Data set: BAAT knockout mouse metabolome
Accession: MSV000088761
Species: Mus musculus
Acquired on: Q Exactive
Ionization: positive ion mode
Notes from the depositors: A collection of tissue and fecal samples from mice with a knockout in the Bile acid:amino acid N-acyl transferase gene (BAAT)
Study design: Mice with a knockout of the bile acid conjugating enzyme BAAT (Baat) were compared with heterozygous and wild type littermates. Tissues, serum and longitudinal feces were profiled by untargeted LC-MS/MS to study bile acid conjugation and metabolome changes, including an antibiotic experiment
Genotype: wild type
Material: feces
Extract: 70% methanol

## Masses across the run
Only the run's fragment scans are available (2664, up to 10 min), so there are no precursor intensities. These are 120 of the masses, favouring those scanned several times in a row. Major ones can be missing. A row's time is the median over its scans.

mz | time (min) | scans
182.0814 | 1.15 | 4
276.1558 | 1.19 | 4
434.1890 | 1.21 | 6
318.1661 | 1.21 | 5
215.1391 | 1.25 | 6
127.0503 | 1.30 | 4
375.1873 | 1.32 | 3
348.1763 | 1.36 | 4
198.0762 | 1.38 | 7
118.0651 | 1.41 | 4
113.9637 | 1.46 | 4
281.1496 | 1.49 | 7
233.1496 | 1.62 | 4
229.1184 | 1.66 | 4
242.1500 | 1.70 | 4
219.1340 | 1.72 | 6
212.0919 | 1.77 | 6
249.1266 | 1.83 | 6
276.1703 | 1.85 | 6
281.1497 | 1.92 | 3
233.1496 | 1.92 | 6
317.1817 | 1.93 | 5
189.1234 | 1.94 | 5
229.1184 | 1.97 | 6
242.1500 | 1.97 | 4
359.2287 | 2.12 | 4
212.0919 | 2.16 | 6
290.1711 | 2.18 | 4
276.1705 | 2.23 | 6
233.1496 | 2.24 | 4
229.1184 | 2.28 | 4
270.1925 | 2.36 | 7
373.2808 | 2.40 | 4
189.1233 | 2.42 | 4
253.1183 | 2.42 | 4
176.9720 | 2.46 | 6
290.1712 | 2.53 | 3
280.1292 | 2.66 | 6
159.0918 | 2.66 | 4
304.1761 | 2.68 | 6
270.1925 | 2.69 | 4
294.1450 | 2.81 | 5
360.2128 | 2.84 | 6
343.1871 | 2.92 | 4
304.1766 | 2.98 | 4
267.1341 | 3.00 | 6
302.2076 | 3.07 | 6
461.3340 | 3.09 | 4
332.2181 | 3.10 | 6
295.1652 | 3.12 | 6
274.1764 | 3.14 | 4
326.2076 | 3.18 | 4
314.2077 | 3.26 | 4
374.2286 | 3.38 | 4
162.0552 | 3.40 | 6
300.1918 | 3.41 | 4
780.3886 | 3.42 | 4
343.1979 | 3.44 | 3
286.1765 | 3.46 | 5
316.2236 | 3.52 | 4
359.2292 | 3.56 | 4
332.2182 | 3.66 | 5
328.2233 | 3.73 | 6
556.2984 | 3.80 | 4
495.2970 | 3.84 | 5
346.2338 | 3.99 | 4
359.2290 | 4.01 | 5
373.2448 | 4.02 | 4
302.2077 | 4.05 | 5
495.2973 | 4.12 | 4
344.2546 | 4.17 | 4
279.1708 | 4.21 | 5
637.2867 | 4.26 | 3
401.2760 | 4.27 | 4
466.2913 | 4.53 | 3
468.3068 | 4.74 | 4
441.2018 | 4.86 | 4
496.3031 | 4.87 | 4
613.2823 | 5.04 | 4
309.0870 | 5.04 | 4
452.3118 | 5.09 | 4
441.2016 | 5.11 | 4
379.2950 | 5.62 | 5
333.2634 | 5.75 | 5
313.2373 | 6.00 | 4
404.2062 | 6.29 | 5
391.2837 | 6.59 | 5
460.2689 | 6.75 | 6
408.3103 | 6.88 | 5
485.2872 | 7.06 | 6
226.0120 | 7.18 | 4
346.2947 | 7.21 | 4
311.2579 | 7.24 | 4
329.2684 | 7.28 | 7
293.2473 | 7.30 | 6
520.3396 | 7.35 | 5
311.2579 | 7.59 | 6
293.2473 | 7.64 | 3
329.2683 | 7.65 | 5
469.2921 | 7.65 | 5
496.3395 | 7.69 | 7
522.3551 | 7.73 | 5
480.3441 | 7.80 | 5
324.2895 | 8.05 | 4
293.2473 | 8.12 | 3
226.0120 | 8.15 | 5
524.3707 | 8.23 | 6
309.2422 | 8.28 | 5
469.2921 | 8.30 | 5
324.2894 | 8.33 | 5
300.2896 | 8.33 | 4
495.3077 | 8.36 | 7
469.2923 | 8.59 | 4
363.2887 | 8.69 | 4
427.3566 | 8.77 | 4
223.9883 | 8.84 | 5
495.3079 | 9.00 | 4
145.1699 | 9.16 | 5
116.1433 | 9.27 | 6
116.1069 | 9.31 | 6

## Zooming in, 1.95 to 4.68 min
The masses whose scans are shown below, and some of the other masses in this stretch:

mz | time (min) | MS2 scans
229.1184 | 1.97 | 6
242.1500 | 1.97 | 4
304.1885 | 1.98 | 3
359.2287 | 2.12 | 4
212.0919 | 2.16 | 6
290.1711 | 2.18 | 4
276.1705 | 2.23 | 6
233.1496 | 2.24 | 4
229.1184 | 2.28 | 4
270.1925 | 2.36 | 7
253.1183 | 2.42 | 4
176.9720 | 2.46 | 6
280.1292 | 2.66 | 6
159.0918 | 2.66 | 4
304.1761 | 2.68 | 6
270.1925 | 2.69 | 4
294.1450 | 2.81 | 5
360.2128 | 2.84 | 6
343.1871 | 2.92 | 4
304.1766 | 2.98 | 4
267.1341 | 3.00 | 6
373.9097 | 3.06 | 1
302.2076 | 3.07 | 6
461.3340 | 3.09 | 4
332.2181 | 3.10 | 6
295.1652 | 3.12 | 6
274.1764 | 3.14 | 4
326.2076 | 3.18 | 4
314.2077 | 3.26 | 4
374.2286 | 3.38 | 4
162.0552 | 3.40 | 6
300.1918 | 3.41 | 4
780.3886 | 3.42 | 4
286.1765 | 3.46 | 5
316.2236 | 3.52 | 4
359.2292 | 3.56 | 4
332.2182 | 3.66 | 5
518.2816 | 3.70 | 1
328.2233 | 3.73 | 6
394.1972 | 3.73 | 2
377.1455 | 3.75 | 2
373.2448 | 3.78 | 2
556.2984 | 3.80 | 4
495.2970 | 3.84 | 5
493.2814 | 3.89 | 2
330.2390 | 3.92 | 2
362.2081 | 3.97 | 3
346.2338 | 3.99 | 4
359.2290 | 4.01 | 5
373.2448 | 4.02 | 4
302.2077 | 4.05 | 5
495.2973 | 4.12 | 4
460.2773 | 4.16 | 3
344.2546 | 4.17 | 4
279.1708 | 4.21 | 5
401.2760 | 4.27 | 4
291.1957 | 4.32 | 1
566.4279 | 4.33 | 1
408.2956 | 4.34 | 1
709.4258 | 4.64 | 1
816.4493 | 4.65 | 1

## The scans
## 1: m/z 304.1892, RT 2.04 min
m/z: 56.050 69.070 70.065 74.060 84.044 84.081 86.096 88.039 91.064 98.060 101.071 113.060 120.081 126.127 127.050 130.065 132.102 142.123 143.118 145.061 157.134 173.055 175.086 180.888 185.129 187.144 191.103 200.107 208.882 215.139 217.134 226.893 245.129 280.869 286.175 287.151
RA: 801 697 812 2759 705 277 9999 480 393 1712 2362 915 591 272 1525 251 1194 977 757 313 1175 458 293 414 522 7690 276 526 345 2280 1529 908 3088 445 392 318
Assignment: Small ions: 157.134 C8H17N2O+, 143.118 C7H15N2O+, 142.123 C8H16NO+, 132.102 C6H14NO2+, 120.081 C8H10N+, 113.060 C6H9O2+, 101.071 C4H9N2O+, 98.060 C5H8NO+, 86.096 C5H12N+, 84.044 C4H6NO+, 74.060 C3H8NO+, 70.065 C4H8N+, 69.070 C5H9+, 56.050 C3H6N+. Commonly read as 86.096 (leucine or isoleucine immonium), though other structures fit. No formula scored well. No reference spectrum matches.

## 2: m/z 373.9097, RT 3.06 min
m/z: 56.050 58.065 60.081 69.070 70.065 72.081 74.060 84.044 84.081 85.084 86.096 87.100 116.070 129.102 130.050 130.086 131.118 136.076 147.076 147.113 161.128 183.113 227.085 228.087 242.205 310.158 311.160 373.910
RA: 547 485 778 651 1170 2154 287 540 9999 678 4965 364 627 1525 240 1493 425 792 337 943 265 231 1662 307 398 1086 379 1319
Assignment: Small ions: 147.113 C6H15N2O2+, 136.076 C8H10NO+, 130.086 C6H12NO2+, 129.102 C6H13N2O+, 116.070 C5H10NO2+, 86.096 C5H12N+, 84.081 C5H10N+, 84.044 C4H6NO+, 72.081 C4H10N+, 70.065 C4H8N+, 69.070 C5H9+, 60.081 C3H10N+, 56.050 C3H6N+. Commonly read as 86.096 (leucine or isoleucine immonium), 84.081 (lysine or pipecolate immonium), though other structures fit. No formula scored well. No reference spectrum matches.

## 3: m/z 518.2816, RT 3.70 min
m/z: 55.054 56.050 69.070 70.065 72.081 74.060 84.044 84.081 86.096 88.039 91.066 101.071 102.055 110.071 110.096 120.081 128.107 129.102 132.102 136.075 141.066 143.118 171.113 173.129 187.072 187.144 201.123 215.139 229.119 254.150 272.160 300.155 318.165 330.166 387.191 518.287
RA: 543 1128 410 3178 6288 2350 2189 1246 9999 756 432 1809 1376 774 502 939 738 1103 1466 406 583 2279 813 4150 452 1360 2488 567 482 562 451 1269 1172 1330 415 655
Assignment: Tentative composition C22H40N5O9+. The call may need more than this one scan. Confidence 0.72.
Peak assignments: m/z 55.054 C4H7+; m/z 56.050 C3H6N+; m/z 69.070 C5H9+; m/z 70.065 C4H8N+; m/z 72.081 C4H10N+; m/z 74.060 C3H8NO+; m/z 84.044 C4H6NO+; m/z 84.081 C5H10N+; m/z 86.096 C5H12N+; m/z 88.039 C3H6NO2+; m/z 101.071 C4H9N2O+; m/z 102.055 C4H8NO2+; m/z 110.071 C5H8N3+; m/z 110.096 C7H12N+; m/z 120.081 C8H10N+; m/z 128.107 C7H14NO+; m/z 129.102 C6H13N2O+; m/z 132.102 C6H14NO2+; m/z 136.075 C8H10NO+; m/z 141.066 C6H9N2O2+; m/z 143.118 C7H15N2O+; m/z 171.113 C8H15N2O2+; m/z 173.129 C8H17N2O2+; m/z 187.072 C7H11N2O4+; m/z 187.144 C9H19N2O2+; m/z 201.123 C9H17N2O3+; m/z 215.139 C10H19N2O3+; m/z 229.119 C10H17N2O4+; m/z 254.150 C12H20N3O3+; m/z 272.160 C12H22N3O4+; m/z 300.155 C13H22N3O5+; m/z 318.165 C13H24N3O6+; m/z 330.166 C14H24N3O6+ (loss of C8H16N2O3); m/z 387.191 C21H27N2O5+; m/z 518.287 C22H40N5O9+ (precursor)

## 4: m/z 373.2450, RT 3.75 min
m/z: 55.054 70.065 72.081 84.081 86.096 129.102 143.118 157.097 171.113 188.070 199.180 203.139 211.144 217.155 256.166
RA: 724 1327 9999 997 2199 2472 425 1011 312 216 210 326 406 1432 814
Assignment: Ion C17H33N4O5+, likely [M+H]+ of C17H32N4O5; structure open. A better scan would help confirm this. Confidence 0.79.
Peak assignments: m/z 55.054 C4H7+; m/z 70.065 C4H8N+; m/z 72.081 C4H10N+; m/z 84.081 C5H10N+; m/z 86.096 C5H12N+; m/z 129.102 C6H13N2O+; m/z 143.118 C7H15N2O+; m/z 157.097 C7H13N2O2+; m/z 211.144 C11H19N2O2+ (loss of C6H14N2O3); m/z 217.155 C10H21N2O3+ (loss of C7H12N2O2); m/z 256.166 C12H22N3O3+ (loss of C5H11NO2)

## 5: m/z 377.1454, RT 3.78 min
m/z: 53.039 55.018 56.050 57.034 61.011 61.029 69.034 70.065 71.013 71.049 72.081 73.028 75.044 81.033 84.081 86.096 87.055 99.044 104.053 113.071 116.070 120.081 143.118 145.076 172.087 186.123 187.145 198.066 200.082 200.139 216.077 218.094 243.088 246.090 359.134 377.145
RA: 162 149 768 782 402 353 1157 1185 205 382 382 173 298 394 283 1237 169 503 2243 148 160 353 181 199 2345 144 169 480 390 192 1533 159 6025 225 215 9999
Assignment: [M+H]+ of C17H20N4O6, probably Riboflavin, Cc1cc2nc3c(=O)[nH]c(=O)nc-3n(CC(O)C(O)C(O)CO)c2cc1C. Confidence 0.87. Class: Pteridines and derivatives.
Ranked candidates for C17H20N4O6 [M+H]+: Riboflavin, Cc1cc2nc3c(=O)[nH]c(=O)nc-3n(CC(O)C(O)C(O)CO)c2cc1C, p=87%; not listed, p=13%
Peak assignments: m/z 56.050 C3H6N+; m/z 57.034 C3H5O+; m/z 61.029 C2H5O2+; m/z 69.034 C4H5O+; m/z 70.065 C4H8N+; m/z 71.049 C4H7O+; m/z 72.081 C4H10N+; m/z 75.044 C3H7O2+; m/z 81.033 C5H5O+; m/z 84.081 C5H10N+; m/z 86.096 C5H12N+; m/z 99.044 C5H7O2+; m/z 120.081 C8H10N+; m/z 172.087 C10H10N3+; m/z 198.066 C11H8N3O+ (loss of C6H13NO5); m/z 200.082 C11H10N3O+ (loss of C6H11NO5); m/z 216.077 C11H10N3O2+ (loss of C6H11NO4); m/z 243.088 C12H11N4O2+ (piece *n1c2nc(=O)[nH]c(=O)c-2nc2cc(C)c(C)cc21); m/z 377.145 C17H21N4O6+ (precursor)

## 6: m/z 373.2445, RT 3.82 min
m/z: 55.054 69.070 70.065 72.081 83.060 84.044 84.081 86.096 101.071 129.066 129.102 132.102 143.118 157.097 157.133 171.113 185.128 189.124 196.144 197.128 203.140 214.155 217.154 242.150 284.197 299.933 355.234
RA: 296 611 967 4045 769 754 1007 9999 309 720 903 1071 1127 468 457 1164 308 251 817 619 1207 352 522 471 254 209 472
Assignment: Ion C17H33N4O5+, likely [M+H]+ of C17H32N4O5; structure open. Confidence 0.96.
Ranked candidates for C17H32N4O5 [M+H]+: Gln-Ile-Leu, CCC(C)C(NC(=O)C(N)CCC(N)=O)C(=O)NC(CC(C)C)C(=O)O, p=8%; Gln-Leu-Ile, CCC(C)C(NC(=O)C(CC(C)C)NC(=O)C(N)CCC(N)=O)C(=O)O, p=5%; Gln-Leu-Leu, CC(C)CC(NC(=O)C(CC(C)C)NC(=O)C(N)CCC(N)=O)C(=O)O, p=5%; not listed, p=82%
Peak assignments: m/z 69.070 C5H9+; m/z 70.065 C4H8N+; m/z 72.081 C4H10N+; m/z 83.060 C4H7N2+; m/z 84.044 C4H6NO+; m/z 84.081 C5H10N+; m/z 86.096 C5H12N+; m/z 129.066 C5H9N2O2+; m/z 129.102 C6H13N2O+; m/z 132.102 C6H14NO2+; m/z 143.118 C7H15N2O+; m/z 157.097 C7H13N2O2+; m/z 157.133 C8H17N2O+; m/z 171.113 C8H15N2O2+; m/z 196.144 C10H18N3O+ (loss of C7H15NO4); m/z 197.128 C10H17N2O2+ (loss of C7H16N2O3); m/z 203.140 C9H19N2O3+ (loss of C8H14N2O2); m/z 217.154 C10H21N2O3+ (loss of C7H12N2O2); m/z 242.150 C11H20N3O3+ (loss of C6H13NO2); m/z 355.234 C17H31N4O4+ (loss of H2O)

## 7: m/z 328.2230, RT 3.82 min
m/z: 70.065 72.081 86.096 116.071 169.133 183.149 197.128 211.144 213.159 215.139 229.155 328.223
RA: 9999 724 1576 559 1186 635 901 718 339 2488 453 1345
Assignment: Ion C16H30N3O4+, likely [M+H]+ of C16H29N3O4; structure open. Confidence 0.99.
Ranked candidates for C16H29N3O4 [M+H]+: Ile-Pro-Val, CCC(C)C(N)C(=O)N1CCCC1C(=O)NC(C(=O)O)C(C)C, p=28%; Leu-Pro-Val, CC(C)CC(N)C(=O)N1CCCC1C(=O)NC(C(=O)O)C(C)C, p=10%; CCC(C)C(NC(=O)C1CCCN1C(=O)C(N)C(C)C)C(=O)O, p=3%; not listed, p=59%
Peak assignments: m/z 70.065 C4H8N+; m/z 72.081 C4H10N+; m/z 86.096 C5H12N+; m/z 116.071 C5H10NO2+; m/z 169.133 C9H17N2O+ (loss of C7H13NO3); m/z 183.149 C10H19N2O+ (loss of C6H11NO3); m/z 197.128 C10H17N2O2+ (loss of C6H13NO2); m/z 211.144 C11H19N2O2+ (loss of C5H11NO2); m/z 215.139 C10H19N2O3+ (loss of C6H11NO); m/z 229.155 C11H21N2O3+ (loss of C5H9NO); m/z 328.223 C16H30N3O4+ (precursor)

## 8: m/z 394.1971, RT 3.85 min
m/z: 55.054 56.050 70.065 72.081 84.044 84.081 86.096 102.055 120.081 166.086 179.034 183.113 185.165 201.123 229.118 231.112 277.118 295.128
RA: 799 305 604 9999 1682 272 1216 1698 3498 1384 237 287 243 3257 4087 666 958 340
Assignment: Likely Val-Glu-Phe, CC(C)C(N)C(=O)NC(CCC(=O)O)C(=O)NC(Cc1ccccc1)C(=O)O or a close isomer (C19H27N3O6, [M+H]+). Confidence 0.71.
Peak assignments: m/z 55.054 C4H7+; m/z 70.065 C4H8N+; m/z 72.081 C4H10N+; m/z 84.044 C4H6NO+; m/z 86.096 C5H12N+; m/z 102.055 C4H8NO2+; m/z 120.081 C8H10N+; m/z 166.086 C9H12NO2+; m/z 201.123 C9H17N2O3+ (loss of C10H11NO3); m/z 229.118 C10H17N2O4+ (loss of C9H11NO2); m/z 231.112 C13H15N2O2+ (loss of C6H13NO4); m/z 277.118 C14H17N2O4+ (loss of C5H11NO2)

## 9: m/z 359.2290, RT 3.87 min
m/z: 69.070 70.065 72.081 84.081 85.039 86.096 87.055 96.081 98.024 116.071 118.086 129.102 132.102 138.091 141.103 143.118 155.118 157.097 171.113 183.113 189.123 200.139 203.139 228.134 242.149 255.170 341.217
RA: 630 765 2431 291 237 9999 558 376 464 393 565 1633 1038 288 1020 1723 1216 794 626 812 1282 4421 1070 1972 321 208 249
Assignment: Ion C16H31N4O5+, likely [M+H]+ of C16H30N4O5; structure open. Confidence 0.98.
Ranked candidates for C16H30N4O5 [M+H]+: Asn-Ile-Ile, CCC(C)C(NC(=O)C(NC(=O)C(N)CC(N)=O)C(C)CC)C(=O)O, p=10%; Asn-Ile-Leu, CCC(C)C(NC(=O)C(N)CC(N)=O)C(=O)NC(CC(C)C)C(=O)O, p=4%; Asn-Leu-Ile, CCC(C)C(NC(=O)C(CC(C)C)NC(=O)C(N)CC(N)=O)C(=O)O, p=4%; not listed, p=82%
Peak assignments: m/z 69.070 C5H9+; m/z 70.065 C4H8N+; m/z 72.081 C4H10N+; m/z 86.096 C5H12N+; m/z 87.055 C3H7N2O+; m/z 98.024 C4H4NO2+; m/z 118.086 C5H12NO2+; m/z 129.102 C6H13N2O+; m/z 132.102 C6H14NO2+; m/z 141.103 C7H13N2O+; m/z 143.118 C7H15N2O+; m/z 155.118 C8H15N2O+; m/z 157.097 C7H13N2O2+; m/z 171.113 C8H15N2O2+ (loss of C8H16N2O3); m/z 183.113 C9H15N2O2+ (loss of C7H16N2O3); m/z 189.123 C8H17N2O3+ (loss of C8H14N2O2); m/z 200.139 C9H18N3O2+ (loss of C7H13NO3); m/z 203.139 C9H19N2O3+ (loss of C7H12N2O2); m/z 228.134 C10H18N3O3+ (loss of C6H13NO2)

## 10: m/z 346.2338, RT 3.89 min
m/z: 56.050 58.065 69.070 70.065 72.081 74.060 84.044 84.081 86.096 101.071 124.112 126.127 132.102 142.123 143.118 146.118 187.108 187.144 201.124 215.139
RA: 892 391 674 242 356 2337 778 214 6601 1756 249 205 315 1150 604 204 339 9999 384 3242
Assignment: Ion C16H32N3O5+, likely [M+H]+ of C16H31N3O5; structure open. Confidence 0.99. Class: Polypeptides.
Ranked candidates for C16H31N3O5 [M+H]+: Thr-Ile-Ile, CCC(C)C(NC(=O)C(NC(=O)C(N)C(C)O)C(C)CC)C(=O)O, p=13%; Thr-Ile-Leu, CCC(C)C(NC(=O)C(N)C(C)O)C(=O)NC(CC(C)C)C(=O)O, p=7%; Thr-Leu-Ile, CCC(C)C(NC(=O)C(CC(C)C)NC(=O)C(N)C(C)O)C(=O)O, p=5%; not listed, p=75%
Peak assignments: m/z 56.050 C3H6N+; m/z 69.070 C5H9+; m/z 74.060 C3H8NO+; m/z 84.044 C4H6NO+; m/z 86.096 C5H12N+; m/z 101.071 C4H9N2O+; m/z 142.123 C8H16NO+; m/z 143.118 C7H15N2O+; m/z 187.144 C9H19N2O2+ (loss of C7H13NO3); m/z 215.139 C10H19N2O3+ (loss of C6H13NO2)

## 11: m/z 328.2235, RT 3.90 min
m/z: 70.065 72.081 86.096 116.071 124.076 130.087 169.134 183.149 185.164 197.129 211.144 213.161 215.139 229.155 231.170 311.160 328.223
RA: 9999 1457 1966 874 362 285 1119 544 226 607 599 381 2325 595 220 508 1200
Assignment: Ion C16H30N3O4+, likely [M+H]+ of C16H29N3O4; structure open. Confidence 0.98.
Ranked candidates for C16H29N3O4 [M+H]+: Ile-Pro-Val, CCC(C)C(N)C(=O)N1CCCC1C(=O)NC(C(=O)O)C(C)C, p=28%; Leu-Pro-Val, CC(C)CC(N)C(=O)N1CCCC1C(=O)NC(C(=O)O)C(C)C, p=10%; CCC(C)C(NC(=O)C1CCCN1C(=O)C(N)C(C)C)C(=O)O, p=3%; not listed, p=59%
Peak assignments: m/z 70.065 C4H8N+; m/z 72.081 C4H10N+; m/z 86.096 C5H12N+; m/z 116.071 C5H10NO2+; m/z 169.134 C9H17N2O+ (loss of C7H13NO3); m/z 183.149 C10H19N2O+ (loss of C6H11NO3); m/z 197.129 C10H17N2O2+ (loss of C6H13NO2); m/z 211.144 C11H19N2O2+ (loss of C5H11NO2); m/z 215.139 C10H19N2O3+ (loss of C6H11NO); m/z 229.155 C11H21N2O3+ (loss of C5H9NO); m/z 328.223 C16H30N3O4+ (precursor)

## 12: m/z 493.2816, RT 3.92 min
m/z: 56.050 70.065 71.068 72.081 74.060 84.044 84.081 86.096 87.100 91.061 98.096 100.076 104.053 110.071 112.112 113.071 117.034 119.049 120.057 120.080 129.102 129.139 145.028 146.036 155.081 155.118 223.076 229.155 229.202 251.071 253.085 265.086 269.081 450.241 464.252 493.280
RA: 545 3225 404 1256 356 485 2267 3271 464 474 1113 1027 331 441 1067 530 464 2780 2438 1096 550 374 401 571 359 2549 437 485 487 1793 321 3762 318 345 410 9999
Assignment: Tentative composition C28H37N4O4+. Confidence 0.50.
Ranked candidates for C28H36N4O4 [M+H]+: O=C1C2c3cc(ccc3OC2c2ccc(O)cc2)C2CC(O)=NCCCN1CCCCNCCCN2, p=21%; not listed, p=79%
Peak assignments: m/z 56.050 C3H6N+; m/z 70.065 C4H8N+; m/z 72.081 C4H10N+; m/z 74.060 C3H8NO+; m/z 84.044 C4H6NO+; m/z 84.081 C5H10N+; m/z 86.096 C5H12N+; m/z 98.096 C6H12N+; m/z 100.076 C5H10NO+; m/z 110.071 C5H8N3+; m/z 112.112 C7H14N+; m/z 113.071 C5H9N2O+; m/z 117.034 C8H5O+; m/z 119.049 C8H7O+; m/z 120.057 C8H8O+•; m/z 120.080 C8H10N+; m/z 129.102 C6H13N2O+; m/z 129.139 C7H17N2+; m/z 145.028 C9H5O2+; m/z 146.036 C9H6O2+•; m/z 155.081 C7H11N2O2+; m/z 155.118 C8H15N2O+; m/z 223.076 C15H11O2+; m/z 229.155 C11H21N2O3+; m/z 229.202 C11H25N4O+; m/z 251.071 C16H11O3+; m/z 253.085 C16H13O3+; m/z 265.086 C17H13O3+; m/z 493.280 C28H37N4O4+ (precursor)

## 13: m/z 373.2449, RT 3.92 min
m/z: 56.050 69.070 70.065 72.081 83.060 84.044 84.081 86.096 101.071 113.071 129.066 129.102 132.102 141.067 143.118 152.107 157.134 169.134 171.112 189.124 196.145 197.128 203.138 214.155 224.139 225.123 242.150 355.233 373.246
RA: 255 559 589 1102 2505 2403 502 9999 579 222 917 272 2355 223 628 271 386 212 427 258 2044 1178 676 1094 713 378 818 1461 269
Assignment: Ion C17H33N4O5+, likely [M+H]+ of C17H32N4O5; structure open. Confidence 1.00.
Ranked candidates for C17H32N4O5 [M+H]+: Gln-Ile-Leu, CCC(C)C(NC(=O)C(N)CCC(N)=O)C(=O)NC(CC(C)C)C(=O)O, p=8%; Gln-Leu-Ile, CCC(C)C(NC(=O)C(CC(C)C)NC(=O)C(N)CCC(N)=O)C(=O)O, p=5%; Gln-Leu-Leu, CC(C)CC(NC(=O)C(CC(C)C)NC(=O)C(N)CCC(N)=O)C(=O)O, p=5%; not listed, p=82%
Peak assignments: m/z 69.070 C5H9+; m/z 70.065 C4H8N+; m/z 72.081 C4H10N+; m/z 83.060 C4H7N2+; m/z 84.044 C4H6NO+; m/z 84.081 C5H10N+; m/z 86.096 C5H12N+; m/z 101.071 C4H9N2O+; m/z 129.066 C5H9N2O2+; m/z 132.102 C6H14NO2+; m/z 143.118 C7H15N2O+; m/z 171.112 C8H15N2O2+; m/z 196.145 C10H18N3O+ (loss of C7H15NO4); m/z 197.128 C10H17N2O2+ (loss of C7H16N2O3); m/z 203.138 C9H19N2O3+ (loss of C8H14N2O2); m/z 214.155 C10H20N3O2+ (loss of C7H13NO3); m/z 224.139 C11H18N3O2+ (loss of C6H15NO3); m/z 242.150 C11H20N3O3+ (loss of C6H13NO2); m/z 355.233 C17H31N4O4+ (loss of H2O); m/z 373.246 C17H33N4O5+ (precursor)

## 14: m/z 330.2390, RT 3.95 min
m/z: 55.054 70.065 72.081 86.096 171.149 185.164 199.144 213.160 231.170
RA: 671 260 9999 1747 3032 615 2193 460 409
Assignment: Ion C16H32N3O4+, likely [M+H]+ of C16H31N3O4; structure open. Confidence 0.99.
Ranked candidates for C16H31N3O4 [M+H]+: Val-Val-Leu, CC(C)CC(NC(=O)C(NC(=O)C(N)C(C)C)C(C)C)C(=O)O, p=29%; Val-Val-Ile, CCC(C)C(NC(=O)C(NC(=O)C(N)C(C)C)C(C)C)C(=O)O, p=18%; not listed, p=53%
Peak assignments: m/z 55.054 C4H7+; m/z 72.081 C4H10N+; m/z 86.096 C5H12N+; m/z 171.149 C9H19N2O+ (loss of C7H13NO3); m/z 185.164 C10H21N2O+ (loss of C6H11NO3); m/z 199.144 C10H19N2O2+ (loss of C6H13NO2); m/z 213.160 C11H21N2O2+ (loss of C5H11NO2); m/z 231.170 C11H23N2O3+ (loss of C5H9NO)

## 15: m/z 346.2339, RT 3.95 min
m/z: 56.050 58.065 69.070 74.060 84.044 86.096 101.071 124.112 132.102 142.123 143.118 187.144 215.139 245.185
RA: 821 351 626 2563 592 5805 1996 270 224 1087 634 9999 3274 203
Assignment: Ion C16H32N3O5+, likely [M+H]+ of C16H31N3O5; structure open. Confidence 1.00. Class: Polypeptides.
Ranked candidates for C16H31N3O5 [M+H]+: Thr-Ile-Ile, CCC(C)C(NC(=O)C(NC(=O)C(N)C(C)O)C(C)CC)C(=O)O, p=13%; Thr-Ile-Leu, CCC(C)C(NC(=O)C(N)C(C)O)C(=O)NC(CC(C)C)C(=O)O, p=7%; Thr-Leu-Ile, CCC(C)C(NC(=O)C(CC(C)C)NC(=O)C(N)C(C)O)C(=O)O, p=5%; not listed, p=75%
Peak assignments: m/z 56.050 C3H6N+; m/z 69.070 C5H9+; m/z 74.060 C3H8NO+; m/z 84.044 C4H6NO+; m/z 86.096 C5H12N+; m/z 101.071 C4H9N2O+; m/z 142.123 C8H16NO+; m/z 143.118 C7H15N2O+; m/z 187.144 C9H19N2O2+ (loss of C7H13NO3); m/z 215.139 C10H19N2O3+ (loss of C6H13NO2)

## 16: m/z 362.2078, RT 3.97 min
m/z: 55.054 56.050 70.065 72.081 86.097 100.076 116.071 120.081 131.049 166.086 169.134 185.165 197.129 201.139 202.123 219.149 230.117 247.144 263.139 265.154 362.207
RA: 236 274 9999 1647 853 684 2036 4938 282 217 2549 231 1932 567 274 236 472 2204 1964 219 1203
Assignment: Likely Val-Phe-Pro, CC(C)C(N)C(=O)NC(Cc1ccccc1)C(=O)N1CCCC1C(=O)O or a close isomer (C19H27N3O4, [M+H]+). Confidence 0.76. Class: Carboxylic acids and derivatives.
Peak assignments: m/z 70.065 C4H8N+; m/z 72.081 C4H10N+; m/z 86.097 C5H12N+; m/z 100.076 C5H10NO+; m/z 116.071 C5H10NO2+; m/z 120.081 C8H10N+; m/z 169.134 C9H17N2O+ (loss of C10H11NO3); m/z 197.129 C10H17N2O2+ (loss of C9H11NO2); m/z 201.139 C13H17N2+ (loss of C6H11NO4); m/z 230.117 C14H16NO2+ (loss of C5H12N2O2); m/z 247.144 C14H19N2O2+ (loss of C5H9NO2); m/z 263.139 C14H19N2O3+ (loss of C5H9NO); m/z 362.207 C19H28N3O4+ (precursor)

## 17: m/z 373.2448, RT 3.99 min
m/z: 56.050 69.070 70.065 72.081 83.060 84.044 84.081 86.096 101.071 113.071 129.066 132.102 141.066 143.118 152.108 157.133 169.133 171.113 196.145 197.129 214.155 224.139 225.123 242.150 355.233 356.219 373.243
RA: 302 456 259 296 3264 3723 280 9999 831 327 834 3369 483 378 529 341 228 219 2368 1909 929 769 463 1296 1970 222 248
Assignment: Ion C17H33N4O5+, likely [M+H]+ of C17H32N4O5; structure open. Confidence 1.00.
Ranked candidates for C17H32N4O5 [M+H]+: Gln-Ile-Leu, CCC(C)C(NC(=O)C(N)CCC(N)=O)C(=O)NC(CC(C)C)C(=O)O, p=8%; Gln-Leu-Ile, CCC(C)C(NC(=O)C(CC(C)C)NC(=O)C(N)CCC(N)=O)C(=O)O, p=5%; Gln-Leu-Leu, CC(C)CC(NC(=O)C(CC(C)C)NC(=O)C(N)CCC(N)=O)C(=O)O, p=5%; not listed, p=82%
Peak assignments: m/z 69.070 C5H9+; m/z 83.060 C4H7N2+; m/z 84.044 C4H6NO+; m/z 86.096 C5H12N+; m/z 101.071 C4H9N2O+; m/z 129.066 C5H9N2O2+; m/z 132.102 C6H14NO2+; m/z 141.066 C6H9N2O2+; m/z 152.108 C9H14NO+; m/z 196.145 C10H18N3O+ (loss of C7H15NO4); m/z 197.129 C10H17N2O2+ (loss of C7H16N2O3); m/z 214.155 C10H20N3O2+ (loss of C7H13NO3); m/z 224.139 C11H18N3O2+ (loss of C6H15NO3); m/z 225.123 C11H17N2O3+ (loss of C6H16N2O2); m/z 242.150 C11H20N3O3+ (loss of C6H13NO2); m/z 355.233 C17H31N4O4+ (loss of H2O); m/z 373.243 C17H33N4O5+ (precursor)

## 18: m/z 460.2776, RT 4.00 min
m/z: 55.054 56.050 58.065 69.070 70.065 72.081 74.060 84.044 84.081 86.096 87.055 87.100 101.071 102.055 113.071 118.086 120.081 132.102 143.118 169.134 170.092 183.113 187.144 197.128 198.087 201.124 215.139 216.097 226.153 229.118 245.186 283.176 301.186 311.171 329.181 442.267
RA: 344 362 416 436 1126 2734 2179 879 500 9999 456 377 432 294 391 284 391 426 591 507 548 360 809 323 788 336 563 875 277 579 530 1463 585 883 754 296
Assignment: Tentative composition C20H38N5O7+. A better scan would help confirm this. Confidence 0.75.
Peak assignments: m/z 58.065 C3H8N+; m/z 69.070 C5H9+; m/z 70.065 C4H8N+; m/z 72.081 C4H10N+; m/z 74.060 C3H8NO+; m/z 84.044 C4H6NO+; m/z 84.081 C5H10N+; m/z 86.096 C5H12N+; m/z 87.055 C3H7N2O+; m/z 101.071 C4H9N2O+; m/z 132.102 C6H14NO2+; m/z 143.118 C7H15N2O+; m/z 169.134 C9H17N2O+; m/z 170.092 C7H12N3O2+; m/z 187.144 C9H19N2O2+; m/z 198.087 C8H12N3O3+; m/z 215.139 C10H19N2O3+; m/z 216.097 C8H14N3O4+; m/z 229.118 C10H17N2O4+; m/z 245.186 C12H25N2O3+; m/z 283.176 C13H23N4O3+ (loss of C7H15NO4); m/z 301.186 C13H25N4O4+ (loss of C7H13NO3); m/z 311.171 C14H23N4O4+ (loss of C6H15NO3); m/z 329.181 C14H25N4O5+ (loss of C6H13NO2)

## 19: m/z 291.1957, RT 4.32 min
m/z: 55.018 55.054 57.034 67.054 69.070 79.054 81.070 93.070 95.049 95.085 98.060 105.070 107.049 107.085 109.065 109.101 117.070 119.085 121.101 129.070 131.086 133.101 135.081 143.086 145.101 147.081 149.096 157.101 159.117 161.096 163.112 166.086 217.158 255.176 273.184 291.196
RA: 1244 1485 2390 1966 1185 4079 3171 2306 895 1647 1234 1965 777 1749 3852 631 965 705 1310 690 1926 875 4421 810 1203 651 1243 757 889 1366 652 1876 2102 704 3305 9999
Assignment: Mass differences fit H2O to 273.184, 2 H2O to 255.176. Small ions: 163.112 C11H15O+, 159.117 C12H15+, 157.101 C12H13+, 149.096 C10H13O+, 145.101 C11H13+, 143.086 C11H11+, 135.081 C9H11O+, 133.101 C10H13+, 131.086 C10H11+, 129.070 C10H9+, 121.101 C9H13+, 119.085 C9H11+, 109.101 C8H13+, 109.065 C7H9O+, 107.085 C8H11+, 107.049 C7H7O+, 105.070 C8H9+, 98.060 C5H8NO+, 95.085 C7H11+, 95.049 C6H7O+, 93.070 C7H9+, 81.070 C6H9+, 79.054 C6H7+, 69.070 C5H9+, 67.054 C5H7+, 57.034 C3H5O+, 55.054 C4H7+, 55.018 C3H3O+. No formula scored well. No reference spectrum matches.

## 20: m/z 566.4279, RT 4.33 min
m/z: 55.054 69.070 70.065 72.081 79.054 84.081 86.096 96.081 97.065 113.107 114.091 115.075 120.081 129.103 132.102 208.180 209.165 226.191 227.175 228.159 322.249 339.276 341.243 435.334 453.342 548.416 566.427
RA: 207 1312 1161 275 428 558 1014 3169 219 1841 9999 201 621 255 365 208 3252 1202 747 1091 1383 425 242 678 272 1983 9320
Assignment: Tentative composition C30H56N5O5+. Confidence 0.59. Class: Lactams.
Ranked candidates for C30H55N5O5 [M+H]+: O=C1CCCCCNC(=O)CCCCCNC(=O)CCCCCNC(=O)CCCCCNC(=O)CCCCCN1, p=48%; not listed, p=52%
Peak assignments: m/z 69.070 C5H9+; m/z 70.065 C4H8N+; m/z 79.054 C6H7+; m/z 84.081 C5H10N+; m/z 86.096 C5H12N+; m/z 96.081 C6H10N+; m/z 113.107 C6H13N2+; m/z 114.091 C6H12NO+; m/z 120.081 C8H10N+; m/z 209.165 C12H21N2O+; m/z 226.191 C12H24N3O+; m/z 227.175 C12H23N2O2+; m/z 228.159 C12H22NO3+; m/z 322.249 C18H32N3O2+; m/z 339.276 C18H35N4O2+; m/z 548.416 C30H54N5O4+ (loss of H2O); m/z 566.427 C30H56N5O5+ (precursor)

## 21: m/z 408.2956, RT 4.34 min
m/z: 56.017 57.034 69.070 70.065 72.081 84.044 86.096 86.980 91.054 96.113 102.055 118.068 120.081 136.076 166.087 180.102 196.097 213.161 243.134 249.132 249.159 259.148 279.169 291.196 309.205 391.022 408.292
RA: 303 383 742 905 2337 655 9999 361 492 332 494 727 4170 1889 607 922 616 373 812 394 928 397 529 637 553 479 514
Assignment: Tentative formulas, best first: C20H42NO7+ 0.68. Under C20H42NO7+: assigned product ions: 309.205 C18H29O4+, 291.196 C18H27O3+, 196.097 C10H14NO3+, 180.102 C10H14NO2+, 166.087 C9H12NO2+, 91.054 C7H7+, 69.070 C5H9+. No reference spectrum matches.

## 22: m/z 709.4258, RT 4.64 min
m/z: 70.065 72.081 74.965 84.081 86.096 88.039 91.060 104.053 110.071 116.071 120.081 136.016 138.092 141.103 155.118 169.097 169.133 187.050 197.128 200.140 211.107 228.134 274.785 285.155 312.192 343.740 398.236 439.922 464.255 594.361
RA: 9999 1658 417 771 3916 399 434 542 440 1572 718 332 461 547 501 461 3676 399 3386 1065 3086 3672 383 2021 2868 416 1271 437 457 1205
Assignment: Small ions: 169.133 C9H17N2O+, 155.118 C8H15N2O+, 141.103 C7H13N2O+, 120.081 C8H10N+, 116.071 C5H10NO2+, 86.096 C5H12N+, 84.081 C5H10N+, 72.081 C4H10N+, 70.065 C4H8N+. Commonly read as 86.096 (leucine or isoleucine immonium), 70.065 (proline immonium), though other structures fit. No formula scored well. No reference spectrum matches.

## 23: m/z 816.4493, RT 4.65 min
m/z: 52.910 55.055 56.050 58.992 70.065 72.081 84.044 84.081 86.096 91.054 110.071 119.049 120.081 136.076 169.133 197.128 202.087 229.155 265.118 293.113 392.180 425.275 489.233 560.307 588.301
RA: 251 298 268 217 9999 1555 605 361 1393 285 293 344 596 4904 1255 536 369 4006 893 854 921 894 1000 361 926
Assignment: Ion C40H62N7O11+, likely [M+H]+ of C40H61N7O11; structure open. Confidence 0.89. Class: Carboxylic acids and derivatives.
Peak assignments: m/z 70.065 C4H8N+; m/z 72.081 C4H10N+; m/z 84.044 C4H6NO+; m/z 86.096 C5H12N+; m/z 120.081 C8H10N+; m/z 136.076 C8H10NO+; m/z 169.133 C9H17N2O+; m/z 197.128 C10H17N2O2+; m/z 229.155 C11H21N2O3+; m/z 265.118 C13H17N2O4+; m/z 293.113 C14H17N2O5+; m/z 588.301 C29H42N5O8+

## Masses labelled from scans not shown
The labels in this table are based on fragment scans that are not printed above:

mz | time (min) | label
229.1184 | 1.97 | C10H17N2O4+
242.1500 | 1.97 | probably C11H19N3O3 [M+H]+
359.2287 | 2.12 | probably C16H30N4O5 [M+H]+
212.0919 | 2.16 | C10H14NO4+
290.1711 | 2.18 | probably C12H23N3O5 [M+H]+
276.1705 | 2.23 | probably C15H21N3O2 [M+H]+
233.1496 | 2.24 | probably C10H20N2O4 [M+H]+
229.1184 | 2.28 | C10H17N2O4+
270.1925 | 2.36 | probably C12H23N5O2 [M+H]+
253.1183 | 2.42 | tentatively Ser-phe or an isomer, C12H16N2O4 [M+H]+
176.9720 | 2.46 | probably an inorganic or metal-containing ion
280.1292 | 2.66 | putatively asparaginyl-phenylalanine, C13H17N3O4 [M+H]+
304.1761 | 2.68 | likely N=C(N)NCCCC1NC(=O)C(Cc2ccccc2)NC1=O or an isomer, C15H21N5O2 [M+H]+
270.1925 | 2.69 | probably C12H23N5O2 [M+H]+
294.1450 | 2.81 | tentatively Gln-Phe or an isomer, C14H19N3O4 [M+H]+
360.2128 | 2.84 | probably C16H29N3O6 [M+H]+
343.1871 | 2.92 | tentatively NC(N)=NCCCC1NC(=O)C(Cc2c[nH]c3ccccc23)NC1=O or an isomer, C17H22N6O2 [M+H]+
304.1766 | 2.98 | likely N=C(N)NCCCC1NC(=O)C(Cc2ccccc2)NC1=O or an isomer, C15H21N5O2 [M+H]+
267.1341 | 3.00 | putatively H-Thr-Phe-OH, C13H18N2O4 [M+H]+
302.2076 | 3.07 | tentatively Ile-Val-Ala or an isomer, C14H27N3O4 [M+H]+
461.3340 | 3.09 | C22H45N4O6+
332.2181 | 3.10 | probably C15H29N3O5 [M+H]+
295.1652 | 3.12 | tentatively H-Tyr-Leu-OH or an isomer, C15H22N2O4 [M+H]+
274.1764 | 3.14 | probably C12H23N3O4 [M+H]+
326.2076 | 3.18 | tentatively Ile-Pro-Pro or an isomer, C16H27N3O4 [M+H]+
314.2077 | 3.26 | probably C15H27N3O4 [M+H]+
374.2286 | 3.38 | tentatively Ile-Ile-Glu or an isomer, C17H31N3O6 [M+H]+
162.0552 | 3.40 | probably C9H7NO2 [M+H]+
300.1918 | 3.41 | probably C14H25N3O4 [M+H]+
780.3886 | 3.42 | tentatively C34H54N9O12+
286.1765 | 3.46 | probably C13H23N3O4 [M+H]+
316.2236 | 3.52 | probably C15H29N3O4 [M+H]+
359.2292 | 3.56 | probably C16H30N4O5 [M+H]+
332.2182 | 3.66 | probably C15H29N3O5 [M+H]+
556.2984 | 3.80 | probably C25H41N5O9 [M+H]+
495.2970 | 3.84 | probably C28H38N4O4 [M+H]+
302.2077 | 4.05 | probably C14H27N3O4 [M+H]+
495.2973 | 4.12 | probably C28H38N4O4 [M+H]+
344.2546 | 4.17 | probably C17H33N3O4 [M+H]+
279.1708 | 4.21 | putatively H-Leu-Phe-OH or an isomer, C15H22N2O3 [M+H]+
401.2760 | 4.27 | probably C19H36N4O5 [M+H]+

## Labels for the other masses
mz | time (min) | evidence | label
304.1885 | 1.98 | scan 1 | not assigned
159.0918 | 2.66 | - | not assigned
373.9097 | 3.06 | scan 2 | not assigned
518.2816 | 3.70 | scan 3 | tentatively C22H40N5O9+
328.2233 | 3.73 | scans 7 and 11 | probably C16H29N3O4 [M+H]+
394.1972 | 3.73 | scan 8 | likely Val-Glu-Phe or an isomer, C19H27N3O6 [M+H]+
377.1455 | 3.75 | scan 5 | likely Riboflavin, C17H20N4O6 [M+H]+
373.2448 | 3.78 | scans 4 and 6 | probably C17H32N4O5 [M+H]+
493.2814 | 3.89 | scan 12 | tentatively C28H37N4O4+
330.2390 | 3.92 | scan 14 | probably C16H31N3O4 [M+H]+
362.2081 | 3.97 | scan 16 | likely Val-Phe-Pro or an isomer, C19H27N3O4 [M+H]+
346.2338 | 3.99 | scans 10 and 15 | probably C16H31N3O5 [M+H]+
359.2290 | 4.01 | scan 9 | probably C16H30N4O5 [M+H]+
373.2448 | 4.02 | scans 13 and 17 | probably C17H32N4O5 [M+H]+
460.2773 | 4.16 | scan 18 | tentatively C20H38N5O7+
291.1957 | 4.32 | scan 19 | not assigned
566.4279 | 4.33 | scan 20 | tentatively C30H56N5O5+
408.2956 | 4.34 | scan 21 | not assigned
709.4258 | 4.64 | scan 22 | not assigned
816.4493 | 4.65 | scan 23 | probably C40H61N7O11 [M+H]+